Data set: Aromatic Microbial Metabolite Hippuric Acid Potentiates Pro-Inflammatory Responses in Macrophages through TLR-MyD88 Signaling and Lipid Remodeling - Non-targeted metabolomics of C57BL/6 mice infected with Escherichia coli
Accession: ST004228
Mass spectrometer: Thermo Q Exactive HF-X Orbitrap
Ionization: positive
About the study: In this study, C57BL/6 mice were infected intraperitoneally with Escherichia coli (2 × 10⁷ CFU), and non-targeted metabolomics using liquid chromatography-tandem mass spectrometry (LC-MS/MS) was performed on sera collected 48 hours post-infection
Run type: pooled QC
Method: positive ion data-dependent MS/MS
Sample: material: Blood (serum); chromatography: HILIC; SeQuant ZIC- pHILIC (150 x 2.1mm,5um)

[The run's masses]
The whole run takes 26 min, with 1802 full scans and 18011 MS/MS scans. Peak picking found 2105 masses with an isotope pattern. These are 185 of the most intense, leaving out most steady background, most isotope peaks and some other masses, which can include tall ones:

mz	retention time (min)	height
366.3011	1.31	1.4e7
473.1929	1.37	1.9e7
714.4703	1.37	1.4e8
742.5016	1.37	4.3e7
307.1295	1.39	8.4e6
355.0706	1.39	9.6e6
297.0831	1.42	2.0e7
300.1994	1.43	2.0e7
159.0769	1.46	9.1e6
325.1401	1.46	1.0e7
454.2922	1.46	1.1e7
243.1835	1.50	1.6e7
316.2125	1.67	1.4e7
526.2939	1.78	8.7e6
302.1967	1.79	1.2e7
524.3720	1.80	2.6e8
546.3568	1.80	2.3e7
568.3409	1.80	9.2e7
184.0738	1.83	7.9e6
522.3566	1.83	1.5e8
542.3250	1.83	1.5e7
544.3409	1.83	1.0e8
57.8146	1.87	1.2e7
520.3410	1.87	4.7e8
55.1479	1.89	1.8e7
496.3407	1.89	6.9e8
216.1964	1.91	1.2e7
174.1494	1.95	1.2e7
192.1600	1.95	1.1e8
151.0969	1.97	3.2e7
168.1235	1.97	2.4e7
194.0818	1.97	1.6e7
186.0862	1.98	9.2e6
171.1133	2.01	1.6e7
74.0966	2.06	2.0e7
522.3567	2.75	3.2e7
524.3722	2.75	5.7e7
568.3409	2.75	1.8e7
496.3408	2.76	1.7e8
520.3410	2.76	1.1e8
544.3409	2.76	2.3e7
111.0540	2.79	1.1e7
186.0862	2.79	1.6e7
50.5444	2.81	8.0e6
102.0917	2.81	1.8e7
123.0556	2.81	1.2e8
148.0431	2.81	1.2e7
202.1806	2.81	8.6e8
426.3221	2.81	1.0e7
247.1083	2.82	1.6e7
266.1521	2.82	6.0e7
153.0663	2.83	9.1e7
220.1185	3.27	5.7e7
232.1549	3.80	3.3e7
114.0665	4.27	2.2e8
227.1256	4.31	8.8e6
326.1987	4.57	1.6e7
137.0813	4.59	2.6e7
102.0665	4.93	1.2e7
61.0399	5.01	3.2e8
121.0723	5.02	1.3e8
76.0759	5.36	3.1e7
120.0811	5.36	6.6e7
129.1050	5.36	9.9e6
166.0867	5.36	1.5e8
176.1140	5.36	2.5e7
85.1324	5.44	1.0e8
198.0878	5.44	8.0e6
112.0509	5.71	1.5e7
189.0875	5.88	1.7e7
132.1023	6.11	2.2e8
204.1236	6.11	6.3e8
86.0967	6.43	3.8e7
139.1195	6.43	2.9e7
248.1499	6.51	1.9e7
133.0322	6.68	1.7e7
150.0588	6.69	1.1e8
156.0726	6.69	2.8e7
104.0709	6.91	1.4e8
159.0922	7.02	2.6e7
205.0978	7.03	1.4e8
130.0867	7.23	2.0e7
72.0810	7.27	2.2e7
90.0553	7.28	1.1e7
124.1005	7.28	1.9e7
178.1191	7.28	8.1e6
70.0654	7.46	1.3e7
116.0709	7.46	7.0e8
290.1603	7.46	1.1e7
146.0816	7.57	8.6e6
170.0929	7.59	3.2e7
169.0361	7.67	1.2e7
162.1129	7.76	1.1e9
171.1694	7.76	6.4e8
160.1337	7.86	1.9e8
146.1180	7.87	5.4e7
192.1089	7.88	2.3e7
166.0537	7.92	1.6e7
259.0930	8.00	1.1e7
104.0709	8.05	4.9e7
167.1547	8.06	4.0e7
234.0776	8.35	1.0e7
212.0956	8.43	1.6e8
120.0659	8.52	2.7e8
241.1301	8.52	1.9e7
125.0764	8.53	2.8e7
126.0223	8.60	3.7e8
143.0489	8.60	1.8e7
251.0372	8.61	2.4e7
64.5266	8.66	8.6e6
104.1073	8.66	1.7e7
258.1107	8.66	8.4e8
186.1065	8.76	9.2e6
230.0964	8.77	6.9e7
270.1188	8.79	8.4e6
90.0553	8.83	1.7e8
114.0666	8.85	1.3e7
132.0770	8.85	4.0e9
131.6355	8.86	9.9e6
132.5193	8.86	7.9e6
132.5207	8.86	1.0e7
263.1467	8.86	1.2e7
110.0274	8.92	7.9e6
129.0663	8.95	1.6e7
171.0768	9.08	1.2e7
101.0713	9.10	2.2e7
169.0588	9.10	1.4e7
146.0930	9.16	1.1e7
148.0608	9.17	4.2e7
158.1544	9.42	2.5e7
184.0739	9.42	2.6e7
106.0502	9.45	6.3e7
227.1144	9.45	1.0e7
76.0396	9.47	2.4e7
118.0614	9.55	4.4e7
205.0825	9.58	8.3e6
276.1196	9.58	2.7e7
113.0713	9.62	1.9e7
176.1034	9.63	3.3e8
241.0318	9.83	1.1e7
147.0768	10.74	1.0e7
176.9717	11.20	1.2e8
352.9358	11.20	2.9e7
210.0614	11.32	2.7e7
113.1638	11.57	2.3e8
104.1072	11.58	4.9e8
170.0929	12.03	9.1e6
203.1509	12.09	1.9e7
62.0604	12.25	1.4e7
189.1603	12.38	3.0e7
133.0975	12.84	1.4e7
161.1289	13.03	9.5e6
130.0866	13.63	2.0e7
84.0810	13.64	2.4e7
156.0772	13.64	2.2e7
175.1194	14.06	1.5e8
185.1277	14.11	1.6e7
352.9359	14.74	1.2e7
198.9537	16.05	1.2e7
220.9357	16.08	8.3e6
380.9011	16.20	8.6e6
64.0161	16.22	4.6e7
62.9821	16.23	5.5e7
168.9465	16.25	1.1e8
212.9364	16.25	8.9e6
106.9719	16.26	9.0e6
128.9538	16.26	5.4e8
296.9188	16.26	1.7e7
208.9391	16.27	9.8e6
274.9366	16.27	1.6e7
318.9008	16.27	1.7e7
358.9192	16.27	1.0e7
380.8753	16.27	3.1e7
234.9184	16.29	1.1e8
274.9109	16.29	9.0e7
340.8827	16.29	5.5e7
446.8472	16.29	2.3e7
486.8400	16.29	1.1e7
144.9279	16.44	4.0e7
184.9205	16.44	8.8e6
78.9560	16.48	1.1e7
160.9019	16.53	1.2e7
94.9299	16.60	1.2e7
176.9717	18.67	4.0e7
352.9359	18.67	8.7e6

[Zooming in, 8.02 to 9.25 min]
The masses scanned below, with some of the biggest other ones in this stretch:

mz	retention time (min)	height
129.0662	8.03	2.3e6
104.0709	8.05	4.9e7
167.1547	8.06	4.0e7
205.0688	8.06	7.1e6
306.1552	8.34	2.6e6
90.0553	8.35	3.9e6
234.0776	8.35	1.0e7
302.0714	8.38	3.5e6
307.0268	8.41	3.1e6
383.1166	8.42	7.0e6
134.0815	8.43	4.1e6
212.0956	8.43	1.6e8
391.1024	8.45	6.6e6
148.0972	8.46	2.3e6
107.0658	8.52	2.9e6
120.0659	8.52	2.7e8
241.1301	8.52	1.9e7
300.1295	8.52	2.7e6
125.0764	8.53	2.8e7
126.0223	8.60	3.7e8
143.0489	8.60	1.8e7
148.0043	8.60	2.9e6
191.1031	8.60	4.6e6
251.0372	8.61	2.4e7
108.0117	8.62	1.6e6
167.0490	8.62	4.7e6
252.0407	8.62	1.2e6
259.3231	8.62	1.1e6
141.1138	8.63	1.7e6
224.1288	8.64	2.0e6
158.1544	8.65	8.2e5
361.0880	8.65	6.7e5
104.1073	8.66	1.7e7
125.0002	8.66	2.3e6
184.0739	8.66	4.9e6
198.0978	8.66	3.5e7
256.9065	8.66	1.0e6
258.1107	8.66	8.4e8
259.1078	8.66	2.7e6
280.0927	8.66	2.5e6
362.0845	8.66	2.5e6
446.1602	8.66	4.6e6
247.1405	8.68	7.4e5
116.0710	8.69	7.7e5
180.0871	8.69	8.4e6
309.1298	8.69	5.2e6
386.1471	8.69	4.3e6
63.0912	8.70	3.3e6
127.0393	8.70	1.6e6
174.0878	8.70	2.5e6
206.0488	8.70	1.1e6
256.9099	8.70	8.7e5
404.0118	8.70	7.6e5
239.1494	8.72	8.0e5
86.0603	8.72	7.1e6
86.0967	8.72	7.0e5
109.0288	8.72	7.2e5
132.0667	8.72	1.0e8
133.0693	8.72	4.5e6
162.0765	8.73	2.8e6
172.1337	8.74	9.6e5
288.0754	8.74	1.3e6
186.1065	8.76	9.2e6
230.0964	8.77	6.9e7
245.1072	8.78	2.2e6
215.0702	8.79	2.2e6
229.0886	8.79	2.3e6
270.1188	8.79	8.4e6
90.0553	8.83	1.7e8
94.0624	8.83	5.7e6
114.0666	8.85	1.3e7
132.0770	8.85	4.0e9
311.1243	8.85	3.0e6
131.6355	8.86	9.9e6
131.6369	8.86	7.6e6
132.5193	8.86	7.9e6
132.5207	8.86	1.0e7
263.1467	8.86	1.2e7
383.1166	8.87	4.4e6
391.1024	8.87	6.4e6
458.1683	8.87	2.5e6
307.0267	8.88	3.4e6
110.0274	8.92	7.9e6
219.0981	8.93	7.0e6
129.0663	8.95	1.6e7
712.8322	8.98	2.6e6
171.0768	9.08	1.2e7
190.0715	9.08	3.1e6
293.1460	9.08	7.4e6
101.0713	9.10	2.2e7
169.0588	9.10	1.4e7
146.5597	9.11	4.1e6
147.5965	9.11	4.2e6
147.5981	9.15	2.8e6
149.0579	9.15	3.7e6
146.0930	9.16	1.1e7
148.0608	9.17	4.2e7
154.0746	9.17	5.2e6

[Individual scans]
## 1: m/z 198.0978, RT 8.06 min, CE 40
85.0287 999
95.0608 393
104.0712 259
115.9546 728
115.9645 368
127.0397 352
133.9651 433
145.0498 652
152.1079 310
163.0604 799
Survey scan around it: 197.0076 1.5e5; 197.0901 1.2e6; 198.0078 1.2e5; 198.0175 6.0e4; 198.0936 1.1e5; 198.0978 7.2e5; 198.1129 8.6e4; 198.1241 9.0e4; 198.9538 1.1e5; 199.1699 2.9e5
The ion is C6H16NO6+. Confidence 0.94.
Peak assignments: m/z 85.0287 C4H5O2+ | m/z 104.0712 C4H10NO2+ loss of C2H6O4 | m/z 127.0397 C6H7O3+ | m/z 145.0498 C6H9O4+ loss of 2 H2O + NH3 | m/z 163.0604 C6H11O5+ loss of H2O + NH3

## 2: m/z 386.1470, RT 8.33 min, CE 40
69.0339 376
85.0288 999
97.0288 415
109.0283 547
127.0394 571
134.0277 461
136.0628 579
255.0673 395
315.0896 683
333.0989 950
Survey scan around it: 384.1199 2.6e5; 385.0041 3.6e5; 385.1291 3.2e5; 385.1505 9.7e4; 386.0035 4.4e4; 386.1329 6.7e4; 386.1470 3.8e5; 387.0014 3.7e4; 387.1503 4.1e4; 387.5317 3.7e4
By mass alone: 127.0394 C6H7O3+, 109.0283 C6H5O2+, 97.0288 C5H5O2+, 85.0288 C4H5O2+, 69.0339 C4H5O+.

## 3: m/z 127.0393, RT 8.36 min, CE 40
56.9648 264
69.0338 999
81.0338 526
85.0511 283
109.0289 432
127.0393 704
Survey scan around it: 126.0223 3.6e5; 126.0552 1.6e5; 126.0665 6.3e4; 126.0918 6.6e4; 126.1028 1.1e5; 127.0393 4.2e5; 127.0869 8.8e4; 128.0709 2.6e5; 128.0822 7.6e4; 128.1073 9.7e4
The ion is C6H7O3+. Confidence 1.00.
Peak assignments: m/z 69.0338 C4H5O+ loss of C2H2O2 | m/z 81.0338 C5H5O+ loss of CH2O2 | m/z 109.0289 C6H5O2+ loss of H2O | m/z 127.0393 precursor

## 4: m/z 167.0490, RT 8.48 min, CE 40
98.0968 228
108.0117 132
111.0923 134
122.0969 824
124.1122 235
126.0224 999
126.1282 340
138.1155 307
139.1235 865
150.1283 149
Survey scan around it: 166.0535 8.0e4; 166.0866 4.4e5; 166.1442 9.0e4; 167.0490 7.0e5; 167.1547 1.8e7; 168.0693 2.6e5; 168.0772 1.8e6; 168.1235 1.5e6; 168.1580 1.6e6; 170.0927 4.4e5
The ion is C4H11N2O3S+. This ion alone may not settle the call. The spectrum may be mixed.

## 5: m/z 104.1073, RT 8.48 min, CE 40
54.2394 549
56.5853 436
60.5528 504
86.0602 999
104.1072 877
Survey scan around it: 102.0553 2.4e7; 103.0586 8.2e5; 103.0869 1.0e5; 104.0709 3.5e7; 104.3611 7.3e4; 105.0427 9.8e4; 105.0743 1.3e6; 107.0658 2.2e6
Ion formula probably C5H14NO+. This scan alone may not settle the call. Some main peaks are unassigned, so the spectrum may be mixed. The spectrum may be mixed.

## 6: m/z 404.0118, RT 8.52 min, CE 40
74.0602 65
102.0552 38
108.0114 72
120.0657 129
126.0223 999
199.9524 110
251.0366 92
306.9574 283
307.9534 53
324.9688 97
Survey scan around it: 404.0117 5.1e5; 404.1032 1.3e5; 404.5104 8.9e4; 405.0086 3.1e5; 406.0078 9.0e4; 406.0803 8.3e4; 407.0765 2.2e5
By mass alone: 120.0657 C4H10NO3+, 74.0602 C3H8NO+.

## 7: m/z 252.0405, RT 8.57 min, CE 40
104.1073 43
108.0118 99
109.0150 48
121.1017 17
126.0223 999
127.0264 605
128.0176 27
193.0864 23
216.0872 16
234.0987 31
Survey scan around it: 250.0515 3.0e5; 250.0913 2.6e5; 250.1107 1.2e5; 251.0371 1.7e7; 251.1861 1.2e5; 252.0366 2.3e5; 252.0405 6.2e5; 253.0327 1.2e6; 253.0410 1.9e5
The ion is C4H15N2O6S2+. What was isolated is the M+1 isotope of that ion. Confidence 0.97.

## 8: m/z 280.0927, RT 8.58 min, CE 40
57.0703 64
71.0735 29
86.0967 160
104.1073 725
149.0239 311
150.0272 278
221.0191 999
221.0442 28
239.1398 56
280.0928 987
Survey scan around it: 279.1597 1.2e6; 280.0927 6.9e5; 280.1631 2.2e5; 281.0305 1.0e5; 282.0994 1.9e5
C8H20NO6P, seen as [M+Na]+; assigned to Glycero-3-phosphocholine, C[N+](C)(C)CCOP(=O)([O-])OCC(O)CO. Confidence 0.94. Class: Glycerophospholipids.
Structure candidates for C8H20NO6P [M+Na]+, most likely first: Glycero-3-phosphocholine, C[N+](C)(C)CCOP(=O)([O-])OCC(O)CO: 0.94 | something else: 0.06
Peak assignments: m/z 57.0703 C4H9+ | m/z 86.0967 C5H12N+ | m/z 104.1073 C5H14NO+ choline | m/z 221.0191 C5H11NaO6P+ (piece *CCOP(=O)([O-])OCC(O)CO) | m/z 280.0928 precursor

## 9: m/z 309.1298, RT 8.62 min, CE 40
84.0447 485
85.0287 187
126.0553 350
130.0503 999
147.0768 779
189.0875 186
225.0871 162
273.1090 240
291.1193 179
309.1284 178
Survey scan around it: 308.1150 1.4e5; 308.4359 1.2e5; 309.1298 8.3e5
Ion C11H21N2O8+, likely [M+H]+ of C11H20N2O8; structure open. Confidence 0.98.
Structure candidates for C11H20N2O8 [M+H]+, most likely first: NC(=O)CCC(NCC1(O)OCC(O)C(O)C1O)C(=O)O: 0.12 | NC(=O)CCC(NCC(=O)C(O)C(O)C(O)CO)C(=O)O: 0.10 | NC(=O)CCC(NC(C=O)C(O)C(O)C(O)CO)C(=O)O (in silico): 0.09 | NC(=O)CCC(NC1OC(CO)C(O)C(O)C1O)C(=O)O: 0.05 | something else: 0.64
Peak assignments: m/z 84.0447 C4H6NO+ | m/z 85.0287 C4H5O2+ | m/z 126.0553 C6H8NO2+ | m/z 130.0503 C5H8NO3+ | m/z 147.0768 C5H11N2O3+ | m/z 189.0875 C7H13N2O4+ | m/z 225.0871 C10H13N2O4+ | m/z 273.1090 C11H17N2O6+ loss of 2 H2O | m/z 291.1193 C11H19N2O7+ loss of H2O | m/z 309.1284 precursor

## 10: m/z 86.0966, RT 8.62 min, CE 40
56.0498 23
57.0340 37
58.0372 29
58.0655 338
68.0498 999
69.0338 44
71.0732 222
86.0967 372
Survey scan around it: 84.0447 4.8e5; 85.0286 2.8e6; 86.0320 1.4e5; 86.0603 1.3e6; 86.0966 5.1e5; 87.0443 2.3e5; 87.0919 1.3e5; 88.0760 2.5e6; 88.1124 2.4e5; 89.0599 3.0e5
The ion is C5H12N+. May be an in-source fragment. The spectrum may be mixed.

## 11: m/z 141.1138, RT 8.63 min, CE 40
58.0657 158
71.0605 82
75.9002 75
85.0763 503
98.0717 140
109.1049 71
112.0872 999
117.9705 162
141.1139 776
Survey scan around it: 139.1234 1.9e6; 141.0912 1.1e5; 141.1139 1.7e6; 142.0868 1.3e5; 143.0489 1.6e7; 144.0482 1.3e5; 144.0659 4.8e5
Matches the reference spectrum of Methenamine. Formula C6H12N4, ion [M+H]+, structure C1N2CN3CN1CN(C2)C3. Isomers are not excluded.
Peak assignments: m/z 58.0657 C3H8N+ loss of C3H5N3 | m/z 71.0605 C3H7N2+ loss of C3H6N2 | m/z 85.0763 C4H9N2+ loss of C2H4N2 | m/z 98.0717 C4H8N3+ loss of C2H5N | m/z 112.0872 C5H10N3+ loss of CH3N | m/z 141.1139 precursor

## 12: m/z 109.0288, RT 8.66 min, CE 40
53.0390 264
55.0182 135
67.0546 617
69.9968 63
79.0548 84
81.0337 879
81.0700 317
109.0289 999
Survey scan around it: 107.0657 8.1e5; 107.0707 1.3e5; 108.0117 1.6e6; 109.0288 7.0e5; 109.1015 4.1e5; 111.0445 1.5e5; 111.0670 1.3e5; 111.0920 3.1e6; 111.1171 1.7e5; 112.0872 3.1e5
The ion is C6H5O2+. Confidence 1.00.
Structure candidates, most likely first: 5-Hydroxymethyl-2-furancarboxaldehyde, O=Cc1ccc(CO)o1 as [M+H-H2O]+: 0.28 | 1,4-benzoquinone, O=C1C=CC(=O)C=C1 as [M+H]+: 0.04 | something else: 0.68
Peak assignments: m/z 53.0390 C4H5+ loss of C2O2 | m/z 55.0182 C3H3O+ loss of C3H2O | m/z 81.0337 C5H5O+ loss of CO | m/z 109.0289 precursor

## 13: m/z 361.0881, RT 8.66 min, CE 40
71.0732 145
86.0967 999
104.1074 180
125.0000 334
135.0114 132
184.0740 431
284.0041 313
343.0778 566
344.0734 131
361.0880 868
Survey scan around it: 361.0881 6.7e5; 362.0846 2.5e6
Losses from the precursor: H2O to 343.0778. By mass alone: 104.1074 C5H14NO+, 86.0967 C5H12N+.

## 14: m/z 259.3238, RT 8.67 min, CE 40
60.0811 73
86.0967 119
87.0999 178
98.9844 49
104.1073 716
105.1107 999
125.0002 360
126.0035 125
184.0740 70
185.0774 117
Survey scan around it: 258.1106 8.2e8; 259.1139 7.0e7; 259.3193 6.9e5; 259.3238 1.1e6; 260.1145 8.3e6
No confident match or formula. The spectrum may be mixed.

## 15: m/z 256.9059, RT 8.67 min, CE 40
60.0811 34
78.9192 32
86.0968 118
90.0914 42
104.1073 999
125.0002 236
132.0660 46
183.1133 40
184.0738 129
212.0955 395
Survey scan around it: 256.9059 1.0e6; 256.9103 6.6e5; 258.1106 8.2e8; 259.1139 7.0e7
Not annotated.

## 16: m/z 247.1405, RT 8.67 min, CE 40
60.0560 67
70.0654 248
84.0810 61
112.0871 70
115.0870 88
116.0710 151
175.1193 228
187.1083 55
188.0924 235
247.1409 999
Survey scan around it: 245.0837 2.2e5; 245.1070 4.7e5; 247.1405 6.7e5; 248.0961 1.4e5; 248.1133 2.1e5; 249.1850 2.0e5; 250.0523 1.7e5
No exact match. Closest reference: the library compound, CCC(=O)NC(CCCN=C(N)N)C(=O)O ([M+H]+ 231.1452), shifted by +15.9949 (+O). Likely C9H18N4O4, observed as [M+H]+. Most simply an extra oxygen (hydroxylated or oxidized form), position undetermined. The scaffold is a hypothesis.
Peak assignments: m/z 70.0654 C4H8N+ | m/z 112.0871 C5H10N3+ | m/z 115.0870 C5H11N2O+ | m/z 116.0710 C5H10NO2+ | m/z 175.1193 C6H15N4O2+ loss of C3H4O2 | m/z 187.1083 C8H15N2O3+ loss of CH4N2O | m/z 188.0924 C8H14NO4+ loss of CH5N3 | m/z 247.1409 precursor

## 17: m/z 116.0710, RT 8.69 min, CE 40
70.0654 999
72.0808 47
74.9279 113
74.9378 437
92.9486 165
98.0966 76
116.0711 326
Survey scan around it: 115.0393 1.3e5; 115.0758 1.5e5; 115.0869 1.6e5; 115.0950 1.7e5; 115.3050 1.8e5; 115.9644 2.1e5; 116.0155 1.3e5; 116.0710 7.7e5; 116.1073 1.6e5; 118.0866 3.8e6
[M+H]+ of C5H9NO2; probably Proline, O=C(O)C1CCCN1 or a near isomer. Confidence 0.84. Class: Carboxylic acids and derivatives.
Structure candidates for C5H9NO2 [M+H]+, most likely first: Proline, O=C(O)C1CCCN1: 0.24 | something else: 0.76
Peak assignments: m/z 70.0654 C4H8N+ loss of CH2O2 | m/z 72.0808 C4H10N+ loss of CO2 | m/z 116.0711 precursor

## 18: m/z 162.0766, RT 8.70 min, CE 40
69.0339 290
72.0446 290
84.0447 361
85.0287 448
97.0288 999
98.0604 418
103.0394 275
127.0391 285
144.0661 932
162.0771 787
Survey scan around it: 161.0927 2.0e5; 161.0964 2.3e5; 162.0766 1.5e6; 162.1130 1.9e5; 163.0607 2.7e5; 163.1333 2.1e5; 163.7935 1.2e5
The ion is C6H12NO4+. Confidence 1.00.
Peak assignments: m/z 69.0339 C4H5O+ loss of C2H7NO3 | m/z 72.0446 C3H6NO+ loss of C3H6O3 | m/z 84.0447 C4H6NO+ loss of C2H6O3 | m/z 85.0287 C4H5O2+ loss of C2H7NO2 | m/z 97.0288 C5H5O2+ | m/z 98.0604 C5H8NO+ loss of CH2O2 + H2O | m/z 103.0394 C4H7O3+ loss of C2H5NO | m/z 127.0391 C6H7O3+ loss of H2O + NH3 | m/z 144.0661 C6H10NO3+ loss of H2O | m/z 162.0771 precursor

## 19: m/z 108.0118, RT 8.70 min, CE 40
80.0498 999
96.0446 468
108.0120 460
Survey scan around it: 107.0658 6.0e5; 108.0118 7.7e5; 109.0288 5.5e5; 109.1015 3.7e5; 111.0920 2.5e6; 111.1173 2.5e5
The ion is C2H6NO2S+. This ion alone may not settle the call.

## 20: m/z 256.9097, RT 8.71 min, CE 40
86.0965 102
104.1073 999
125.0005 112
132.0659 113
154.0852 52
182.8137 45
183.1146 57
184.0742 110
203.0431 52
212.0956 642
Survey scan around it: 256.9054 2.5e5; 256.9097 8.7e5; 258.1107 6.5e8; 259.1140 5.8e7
Not annotated.

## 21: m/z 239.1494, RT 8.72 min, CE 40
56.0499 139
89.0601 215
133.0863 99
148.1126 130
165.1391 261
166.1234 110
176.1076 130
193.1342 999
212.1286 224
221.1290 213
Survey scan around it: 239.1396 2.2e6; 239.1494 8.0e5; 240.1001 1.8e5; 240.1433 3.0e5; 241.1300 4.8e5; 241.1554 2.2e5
Ion formula probably C10H23O6+. This spectrum alone may not be enough to confirm it. Some main peaks are unassigned, so the spectrum may be mixed. The spectrum may be mixed.

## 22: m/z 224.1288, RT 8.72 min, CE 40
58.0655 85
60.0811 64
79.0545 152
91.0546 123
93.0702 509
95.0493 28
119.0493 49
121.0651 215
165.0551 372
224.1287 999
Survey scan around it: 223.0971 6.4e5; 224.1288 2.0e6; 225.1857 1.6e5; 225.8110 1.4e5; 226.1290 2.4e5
The ion is C12H18NO3+. Confidence 1.00.
Structure candidates for C12H18NO3 [M]+, most likely first: tyrosine betaine, C[N+](C)(C)C(Cc1ccc(O)cc1)C(=O)O: 0.10 | C[N+](C)(C)CC(OC(=O)O)c1ccccc1 (in silico): 0.05 | something else: 0.85
Peak assignments: m/z 58.0655 C3H8N+ | m/z 60.0811 C3H10N+ | m/z 79.0545 C6H7+ | m/z 91.0546 C7H7+ | m/z 93.0702 C7H9+ | m/z 95.0493 C6H7O+ | m/z 119.0493 C8H7O+ | m/z 121.0651 C8H9O+ | m/z 165.0551 C9H9O3+ loss of C3H9N | m/z 224.1287 precursor

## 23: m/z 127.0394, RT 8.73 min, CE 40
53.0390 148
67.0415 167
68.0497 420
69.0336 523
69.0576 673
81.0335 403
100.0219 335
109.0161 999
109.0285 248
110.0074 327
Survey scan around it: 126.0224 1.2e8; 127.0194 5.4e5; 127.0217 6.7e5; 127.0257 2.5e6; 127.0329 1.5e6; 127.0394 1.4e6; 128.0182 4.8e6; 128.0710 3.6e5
Losses from the precursor: CH2O2 to 81.0335. By mass alone: 109.0285 C6H5O2+, 81.0335 C5H5O+, 69.0336 C4H5O+, 53.0390 C4H5+. The spectrum may be mixed.

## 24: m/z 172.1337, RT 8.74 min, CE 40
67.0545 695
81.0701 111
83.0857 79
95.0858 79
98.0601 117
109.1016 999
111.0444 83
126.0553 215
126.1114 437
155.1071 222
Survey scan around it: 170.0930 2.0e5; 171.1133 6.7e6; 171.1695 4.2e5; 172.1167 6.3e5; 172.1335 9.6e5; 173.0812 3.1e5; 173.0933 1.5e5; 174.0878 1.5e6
The ion is C9H18NO2+. Confidence 1.00.
Peak assignments: m/z 67.0545 C5H7+ | m/z 81.0701 C6H9+ loss of C3H9NO2 | m/z 83.0857 C6H11+ loss of C3H7NO2 | m/z 95.0858 C7H11+ loss of C2H7NO2 | m/z 109.1016 C8H13+ loss of CH5NO2 | m/z 155.1071 C9H15O2+ loss of NH3

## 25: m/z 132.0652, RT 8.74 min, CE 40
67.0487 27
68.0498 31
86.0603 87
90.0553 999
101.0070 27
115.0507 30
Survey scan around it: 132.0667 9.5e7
Ion C5H10NO3+, likely [M+H]+ of C5H9NO3; structure open. Confidence 0.99. Class: Carboxylic acids and derivatives.
Structure candidates for C5H9NO3 [M+H]+, most likely first: N-acetylalanine, CC(=O)NC(C)C(=O)O: 0.37 | something else: 0.63
Peak assignments: m/z 86.0603 C4H8NO+ loss of CH2O2 | m/z 90.0553 C3H8NO2+ loss of C2H2O

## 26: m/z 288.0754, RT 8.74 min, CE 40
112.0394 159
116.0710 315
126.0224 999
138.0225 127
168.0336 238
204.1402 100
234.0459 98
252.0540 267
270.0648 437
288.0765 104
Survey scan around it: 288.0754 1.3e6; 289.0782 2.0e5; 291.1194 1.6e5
Ion C8H18NO8S+, likely [M+H]+ of C8H17NO8S; structure open. This scan alone may not settle the call. Confidence 0.91.
Structure candidates for C8H17NO8S [M+H]+, most likely first: O=C(CNCCS(=O)(=O)O)C(O)C(O)C(O)CO: 0.21 | O=CC(NCCS(=O)(=O)O)C(O)C(O)C(O)CO (in silico): 0.11 | something else: 0.68
Peak assignments: m/z 112.0394 C5H6NO2+ | m/z 116.0710 C5H10NO2+ | m/z 126.0224 C2H8NO3S+ | m/z 138.0225 C3H8NO3S+ | m/z 168.0336 C4H10NO4S+ | m/z 252.0540 C8H14NO6S+ loss of 2 H2O | m/z 270.0648 C8H16NO7S+ loss of H2O | m/z 288.0765 precursor

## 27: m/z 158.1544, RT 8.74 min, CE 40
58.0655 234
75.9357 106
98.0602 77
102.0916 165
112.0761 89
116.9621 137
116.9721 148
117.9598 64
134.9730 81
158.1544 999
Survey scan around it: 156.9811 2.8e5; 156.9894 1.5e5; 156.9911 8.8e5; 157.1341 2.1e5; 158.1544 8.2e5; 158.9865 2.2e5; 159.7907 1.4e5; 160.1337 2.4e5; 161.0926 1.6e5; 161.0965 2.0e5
Ion formula probably C9H20NO+.

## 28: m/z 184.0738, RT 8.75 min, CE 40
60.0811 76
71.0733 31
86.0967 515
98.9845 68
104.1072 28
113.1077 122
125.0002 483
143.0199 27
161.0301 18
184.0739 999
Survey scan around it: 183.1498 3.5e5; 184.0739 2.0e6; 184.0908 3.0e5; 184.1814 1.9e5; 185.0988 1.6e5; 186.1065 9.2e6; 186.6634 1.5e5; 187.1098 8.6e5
The ion is C5H15NO4P+. Confidence 1.00.
Peak assignments: m/z 60.0811 C3H10N+ | m/z 86.0967 C5H12N+ loss of H3PO4 | m/z 98.9845 H4O4P+ loss of C5H11N | m/z 104.1072 C5H14NO+ loss of HPO3 | m/z 125.0002 C2H6O4P+ loss of C3H9N | m/z 184.0739 precursor

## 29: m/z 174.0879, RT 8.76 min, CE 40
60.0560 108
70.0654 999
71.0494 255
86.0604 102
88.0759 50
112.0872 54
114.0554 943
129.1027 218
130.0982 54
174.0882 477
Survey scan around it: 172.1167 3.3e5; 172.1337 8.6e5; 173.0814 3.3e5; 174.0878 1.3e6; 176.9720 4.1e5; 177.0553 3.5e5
Tentatively 2-oxoarginine, N=C(N)NCCCC(=O)C(=O)O (C6H11N3O3, [M+H]+). Confidence 0.69.
Structure candidates for C6H11N3O3 [M+H]+, most likely first: 2-oxoarginine, N=C(N)NCCCC(=O)C(=O)O: 0.69 | something else: 0.31
Peak assignments: m/z 70.0654 C4H8N+ | m/z 71.0494 C4H7O+ | m/z 86.0604 C4H8NO+ loss of C2H4N2O2 | m/z 88.0759 C4H10NO+ loss of C2H2N2O2 | m/z 112.0872 C5H10N3+ loss of CH2O3 | m/z 114.0554 C5H8NO2+ loss of CH4N2O | m/z 130.0982 C5H12N3O+ loss of CO2 | m/z 174.0882 precursor

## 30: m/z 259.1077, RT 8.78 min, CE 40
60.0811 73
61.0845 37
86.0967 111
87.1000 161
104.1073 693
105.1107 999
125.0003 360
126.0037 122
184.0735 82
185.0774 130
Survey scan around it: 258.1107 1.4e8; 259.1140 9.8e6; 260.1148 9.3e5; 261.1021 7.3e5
By mass alone: 104.1073 C5H14NO+, 86.0967 C5H12N+, 60.0811 C3H10N+. The spectrum may be mixed.

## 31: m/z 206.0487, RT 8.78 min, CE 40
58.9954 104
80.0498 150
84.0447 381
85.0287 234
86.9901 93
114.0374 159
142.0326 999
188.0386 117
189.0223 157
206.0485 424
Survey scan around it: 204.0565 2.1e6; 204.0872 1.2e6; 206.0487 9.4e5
Ion C7H12NO4S+, likely [M+H]+ of C7H11NO4S; structure open. Confidence 0.90. Class: Carboxylic acids and derivatives.
Structure candidates for C7H11NO4S [M+H]+, most likely first: 4-[[(1R)-1-carboxy-2-sulfanylethyl]amino]but-2-enoic acid, O=C(O)C=CCNC(CS)C(=O)O: 0.17 | O=C(O)CCC1NC(C(=O)O)CS1 (in silico): 0.13 | 4-[(2R)-2-amino-2-carboxyethyl]sulfanylbut-2-enoic acid, NC(CSCC=CC(=O)O)C(=O)O: 0.04 | something else: 0.66
Peak assignments: m/z 58.9954 C2H3S+ | m/z 80.0498 C5H6N+ | m/z 84.0447 C4H6NO+ | m/z 85.0287 C4H5O2+ | m/z 86.9901 C3H3OS+ | m/z 114.0374 C5H8NS+ loss of C2H4O4 | m/z 142.0326 C6H8NOS+ loss of CH2O2 + H2O | m/z 188.0386 C7H10NO3S+ loss of H2O | m/z 189.0223 C7H9O4S+ loss of NH3 | m/z 206.0485 precursor

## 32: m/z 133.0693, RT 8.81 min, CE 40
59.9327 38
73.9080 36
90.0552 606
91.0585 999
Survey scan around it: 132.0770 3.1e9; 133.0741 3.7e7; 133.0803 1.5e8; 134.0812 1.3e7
The ion is C5H10NO3+. What was isolated is the M+1 isotope of that ion. The spectrum may be mixed.

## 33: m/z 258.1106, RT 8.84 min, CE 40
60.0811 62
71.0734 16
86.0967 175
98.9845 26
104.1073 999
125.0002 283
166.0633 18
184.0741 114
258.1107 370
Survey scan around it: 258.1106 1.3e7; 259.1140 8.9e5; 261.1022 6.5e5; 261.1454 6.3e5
This mass peaks at the same time as that of scan 8, and the two masses fit one molecule, C8H20NO6P, as [M+Na]+ there and [M+H]+ here. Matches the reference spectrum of Glycero-3-phosphocholine. Formula C8H20NO6P, ion [M+H]+, structure C[N+](C)(C)CCOP(=O)([O-])OCC(O)CO. Stereochemistry is not determined.
Peak assignments: m/z 60.0811 C3H10N+ | m/z 86.0967 C5H12N+ | m/z 98.9845 H4O4P+ | m/z 104.1073 C5H14NO+ | m/z 125.0002 C2H6O4P+ | m/z 166.0633 C5H13NO3P+ loss of C3H8O3 | m/z 184.0741 C5H15NO4P+ loss of C3H6O2 | m/z 258.1107 precursor

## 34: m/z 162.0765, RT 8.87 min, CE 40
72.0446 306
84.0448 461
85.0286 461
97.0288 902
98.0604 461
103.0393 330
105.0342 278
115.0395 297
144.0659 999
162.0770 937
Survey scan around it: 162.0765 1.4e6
The ion is C6H12NO4+. Confidence 1.00.
Peak assignments: m/z 72.0446 C3H6NO+ loss of C3H6O3 | m/z 84.0448 C4H6NO+ loss of C2H6O3 | m/z 85.0286 C4H5O2+ loss of C2H7NO2 | m/z 97.0288 C5H5O2+ | m/z 98.0604 C5H8NO+ loss of CH2O2 + H2O | m/z 103.0393 C4H7O3+ loss of C2H5NO | m/z 115.0395 C5H7O3+ loss of CH5NO | m/z 144.0659 C6H10NO3+ loss of H2O | m/z 162.0770 precursor

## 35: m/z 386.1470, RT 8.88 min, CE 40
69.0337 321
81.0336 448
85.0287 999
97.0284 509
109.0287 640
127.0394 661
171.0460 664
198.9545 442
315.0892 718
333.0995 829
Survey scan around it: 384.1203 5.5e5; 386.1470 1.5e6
By mass alone: 127.0394 C6H7O3+, 109.0287 C6H5O2+, 97.0284 C5H5O2+, 85.0287 C4H5O2+, 81.0336 C5H5O+, 69.0337 C4H5O+.

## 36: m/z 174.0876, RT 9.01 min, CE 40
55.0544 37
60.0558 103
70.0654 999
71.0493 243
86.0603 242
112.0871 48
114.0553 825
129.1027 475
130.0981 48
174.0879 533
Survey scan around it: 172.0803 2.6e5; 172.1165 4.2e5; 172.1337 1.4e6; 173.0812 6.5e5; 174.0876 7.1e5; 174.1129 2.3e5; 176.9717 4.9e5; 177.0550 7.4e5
Tentatively 2-oxoarginine, N=C(N)NCCCC(=O)C(=O)O (C6H11N3O3, [M+H]+). Confidence 0.67. Class: Carboxylic acids and derivatives.
Structure candidates for C6H11N3O3 [M+H]+, most likely first: 2-oxoarginine, N=C(N)NCCCC(=O)C(=O)O: 0.67 | something else: 0.33
Peak assignments: m/z 70.0654 C4H8N+ | m/z 71.0493 C4H7O+ | m/z 86.0603 C4H8NO+ loss of C2H4N2O2 | m/z 112.0871 C5H10N3+ loss of CH2O3 | m/z 114.0553 C5H8NO2+ loss of CH4N2O | m/z 130.0981 C5H12N3O+ loss of CO2 | m/z 174.0879 precursor

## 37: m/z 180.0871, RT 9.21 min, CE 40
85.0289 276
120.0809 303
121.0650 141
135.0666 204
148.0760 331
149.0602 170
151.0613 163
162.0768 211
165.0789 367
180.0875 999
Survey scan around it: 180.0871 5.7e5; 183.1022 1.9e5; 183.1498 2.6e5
Ion formula probably C6H14NO5+.

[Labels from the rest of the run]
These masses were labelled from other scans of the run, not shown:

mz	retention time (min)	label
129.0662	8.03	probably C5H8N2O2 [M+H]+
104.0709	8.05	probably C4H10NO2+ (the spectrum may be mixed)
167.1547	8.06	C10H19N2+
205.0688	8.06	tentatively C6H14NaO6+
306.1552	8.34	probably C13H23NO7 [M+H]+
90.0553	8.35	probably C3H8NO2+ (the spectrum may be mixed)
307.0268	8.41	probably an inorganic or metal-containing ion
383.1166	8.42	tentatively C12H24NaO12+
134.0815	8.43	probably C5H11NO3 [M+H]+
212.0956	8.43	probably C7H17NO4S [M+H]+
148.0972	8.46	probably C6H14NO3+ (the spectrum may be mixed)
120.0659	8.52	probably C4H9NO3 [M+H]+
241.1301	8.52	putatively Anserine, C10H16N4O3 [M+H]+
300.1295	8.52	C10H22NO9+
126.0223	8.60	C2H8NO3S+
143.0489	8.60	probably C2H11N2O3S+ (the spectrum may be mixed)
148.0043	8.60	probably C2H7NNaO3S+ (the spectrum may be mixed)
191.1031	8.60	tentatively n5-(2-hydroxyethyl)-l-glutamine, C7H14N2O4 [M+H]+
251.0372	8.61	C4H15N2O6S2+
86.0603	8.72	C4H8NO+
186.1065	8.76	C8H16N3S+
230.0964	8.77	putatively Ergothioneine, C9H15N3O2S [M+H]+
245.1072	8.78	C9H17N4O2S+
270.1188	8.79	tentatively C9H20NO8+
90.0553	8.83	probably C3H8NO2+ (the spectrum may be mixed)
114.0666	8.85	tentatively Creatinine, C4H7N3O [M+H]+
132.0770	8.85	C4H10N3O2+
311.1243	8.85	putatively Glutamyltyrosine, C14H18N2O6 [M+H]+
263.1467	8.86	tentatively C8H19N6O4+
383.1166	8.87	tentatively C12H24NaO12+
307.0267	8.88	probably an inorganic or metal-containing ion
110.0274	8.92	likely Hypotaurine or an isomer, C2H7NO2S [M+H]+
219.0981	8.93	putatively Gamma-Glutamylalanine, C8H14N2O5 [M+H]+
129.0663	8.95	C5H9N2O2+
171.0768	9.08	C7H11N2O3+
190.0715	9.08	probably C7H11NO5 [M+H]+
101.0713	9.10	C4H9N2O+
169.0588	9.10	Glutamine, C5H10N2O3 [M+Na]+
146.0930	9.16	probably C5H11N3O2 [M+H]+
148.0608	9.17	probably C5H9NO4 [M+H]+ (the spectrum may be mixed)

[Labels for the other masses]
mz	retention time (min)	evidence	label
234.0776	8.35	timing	probably [M+Na]+ of the molecule that gives 212.0956 (C7H17NO4S)
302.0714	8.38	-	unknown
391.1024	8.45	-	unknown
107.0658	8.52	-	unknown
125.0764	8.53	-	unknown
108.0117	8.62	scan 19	probably C2H6NO2S+
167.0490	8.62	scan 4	probably C4H11N2O3S+ (the spectrum may be mixed)
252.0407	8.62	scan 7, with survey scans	probably an isotope peak of 251.0372
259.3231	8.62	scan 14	unknown
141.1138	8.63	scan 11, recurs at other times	putatively Methenamine, C6H12N4 [M+H]+, usually a lab contaminant (perhaps background, or a peak's tail)
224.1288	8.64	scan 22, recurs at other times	C12H18NO3+ (perhaps background, or a peak's tail)
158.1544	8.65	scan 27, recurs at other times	tentatively C9H20NO+ (perhaps background, or a peak's tail)
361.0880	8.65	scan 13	unknown
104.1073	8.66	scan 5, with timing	C5H14NO+, probably an in-source fragment of the molecule that gives 258.1107 (putatively Glycero-3-phosphocholine)
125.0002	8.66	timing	probably an in-source fragment of the molecule that gives 258.1107 (putatively Glycero-3-phosphocholine)
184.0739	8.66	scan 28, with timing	C5H15NO4P+, probably an in-source fragment of the molecule that gives 258.1107 (putatively Glycero-3-phosphocholine)
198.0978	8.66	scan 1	C6H16NO6+
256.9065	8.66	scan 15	unknown
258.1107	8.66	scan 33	putatively Glycero-3-phosphocholine, C8H20NO6P [M+H]+
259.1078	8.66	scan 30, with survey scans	probably an isotope peak of 258.1107
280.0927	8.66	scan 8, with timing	probably [M+Na]+ of the molecule that gives 258.1107 (putatively Glycero-3-phosphocholine)
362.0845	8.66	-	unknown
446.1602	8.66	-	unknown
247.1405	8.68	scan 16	probably C9H18N4O4 [M+H]+
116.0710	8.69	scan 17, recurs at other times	likely Proline or an isomer, C5H9NO2 [M+H]+ (perhaps background, or a peak's tail)
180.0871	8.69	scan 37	tentatively C6H14NO5+
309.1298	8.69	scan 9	probably C11H20N2O8 [M+H]+
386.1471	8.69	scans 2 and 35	unknown
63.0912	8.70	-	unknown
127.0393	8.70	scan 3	C6H7O3+
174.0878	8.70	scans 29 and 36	tentatively 2-oxoarginine, C6H11N3O3 [M+H]+
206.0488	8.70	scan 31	probably C7H11NO4S [M+H]+
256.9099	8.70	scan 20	unknown
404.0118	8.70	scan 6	unknown
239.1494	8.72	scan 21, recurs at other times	tentatively C10H23O6+ (the spectrum may be mixed) (perhaps background, or a peak's tail)
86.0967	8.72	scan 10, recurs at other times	probably C5H12N+ (the spectrum may be mixed) (perhaps background, or a peak's tail)
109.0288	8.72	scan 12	C6H5O2+
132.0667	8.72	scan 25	probably C5H9NO3 [M+H]+
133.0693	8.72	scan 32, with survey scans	probably an isotope peak of 132.0667
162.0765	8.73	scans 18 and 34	C6H12NO4+
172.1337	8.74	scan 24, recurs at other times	C9H18NO2+ (perhaps background, or a peak's tail)
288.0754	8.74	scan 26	probably C8H17NO8S [M+H]+
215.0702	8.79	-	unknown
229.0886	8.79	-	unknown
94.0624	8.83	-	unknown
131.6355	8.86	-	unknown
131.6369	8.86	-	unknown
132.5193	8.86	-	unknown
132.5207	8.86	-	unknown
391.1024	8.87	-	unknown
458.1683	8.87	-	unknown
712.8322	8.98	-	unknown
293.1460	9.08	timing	probably [2M+H]+ of the molecule that gives 169.0588 (Glutamine)
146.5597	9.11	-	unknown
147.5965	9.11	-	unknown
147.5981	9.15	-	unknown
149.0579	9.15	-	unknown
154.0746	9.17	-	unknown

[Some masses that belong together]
- At 8.43 min, 2 masses probably come from one molecule, C7H17NO4S: 212.0956 [M+H]+ and 234.0776 [M+Na]+.
- At 8.66 min, 5 masses probably come from one molecule, putatively Glycero-3-phosphocholine (C8H20NO6P): 258.1107 [M+H]+, 280.0927 [M+Na]+, 104.1073 fragment, 125.0002 fragment and 184.0739 fragment.
- At 9.10 min, 2 masses probably come from one molecule, Glutamine (C5H10N2O3): 169.0588 [M+Na]+ and 293.1460 [2M+H]+.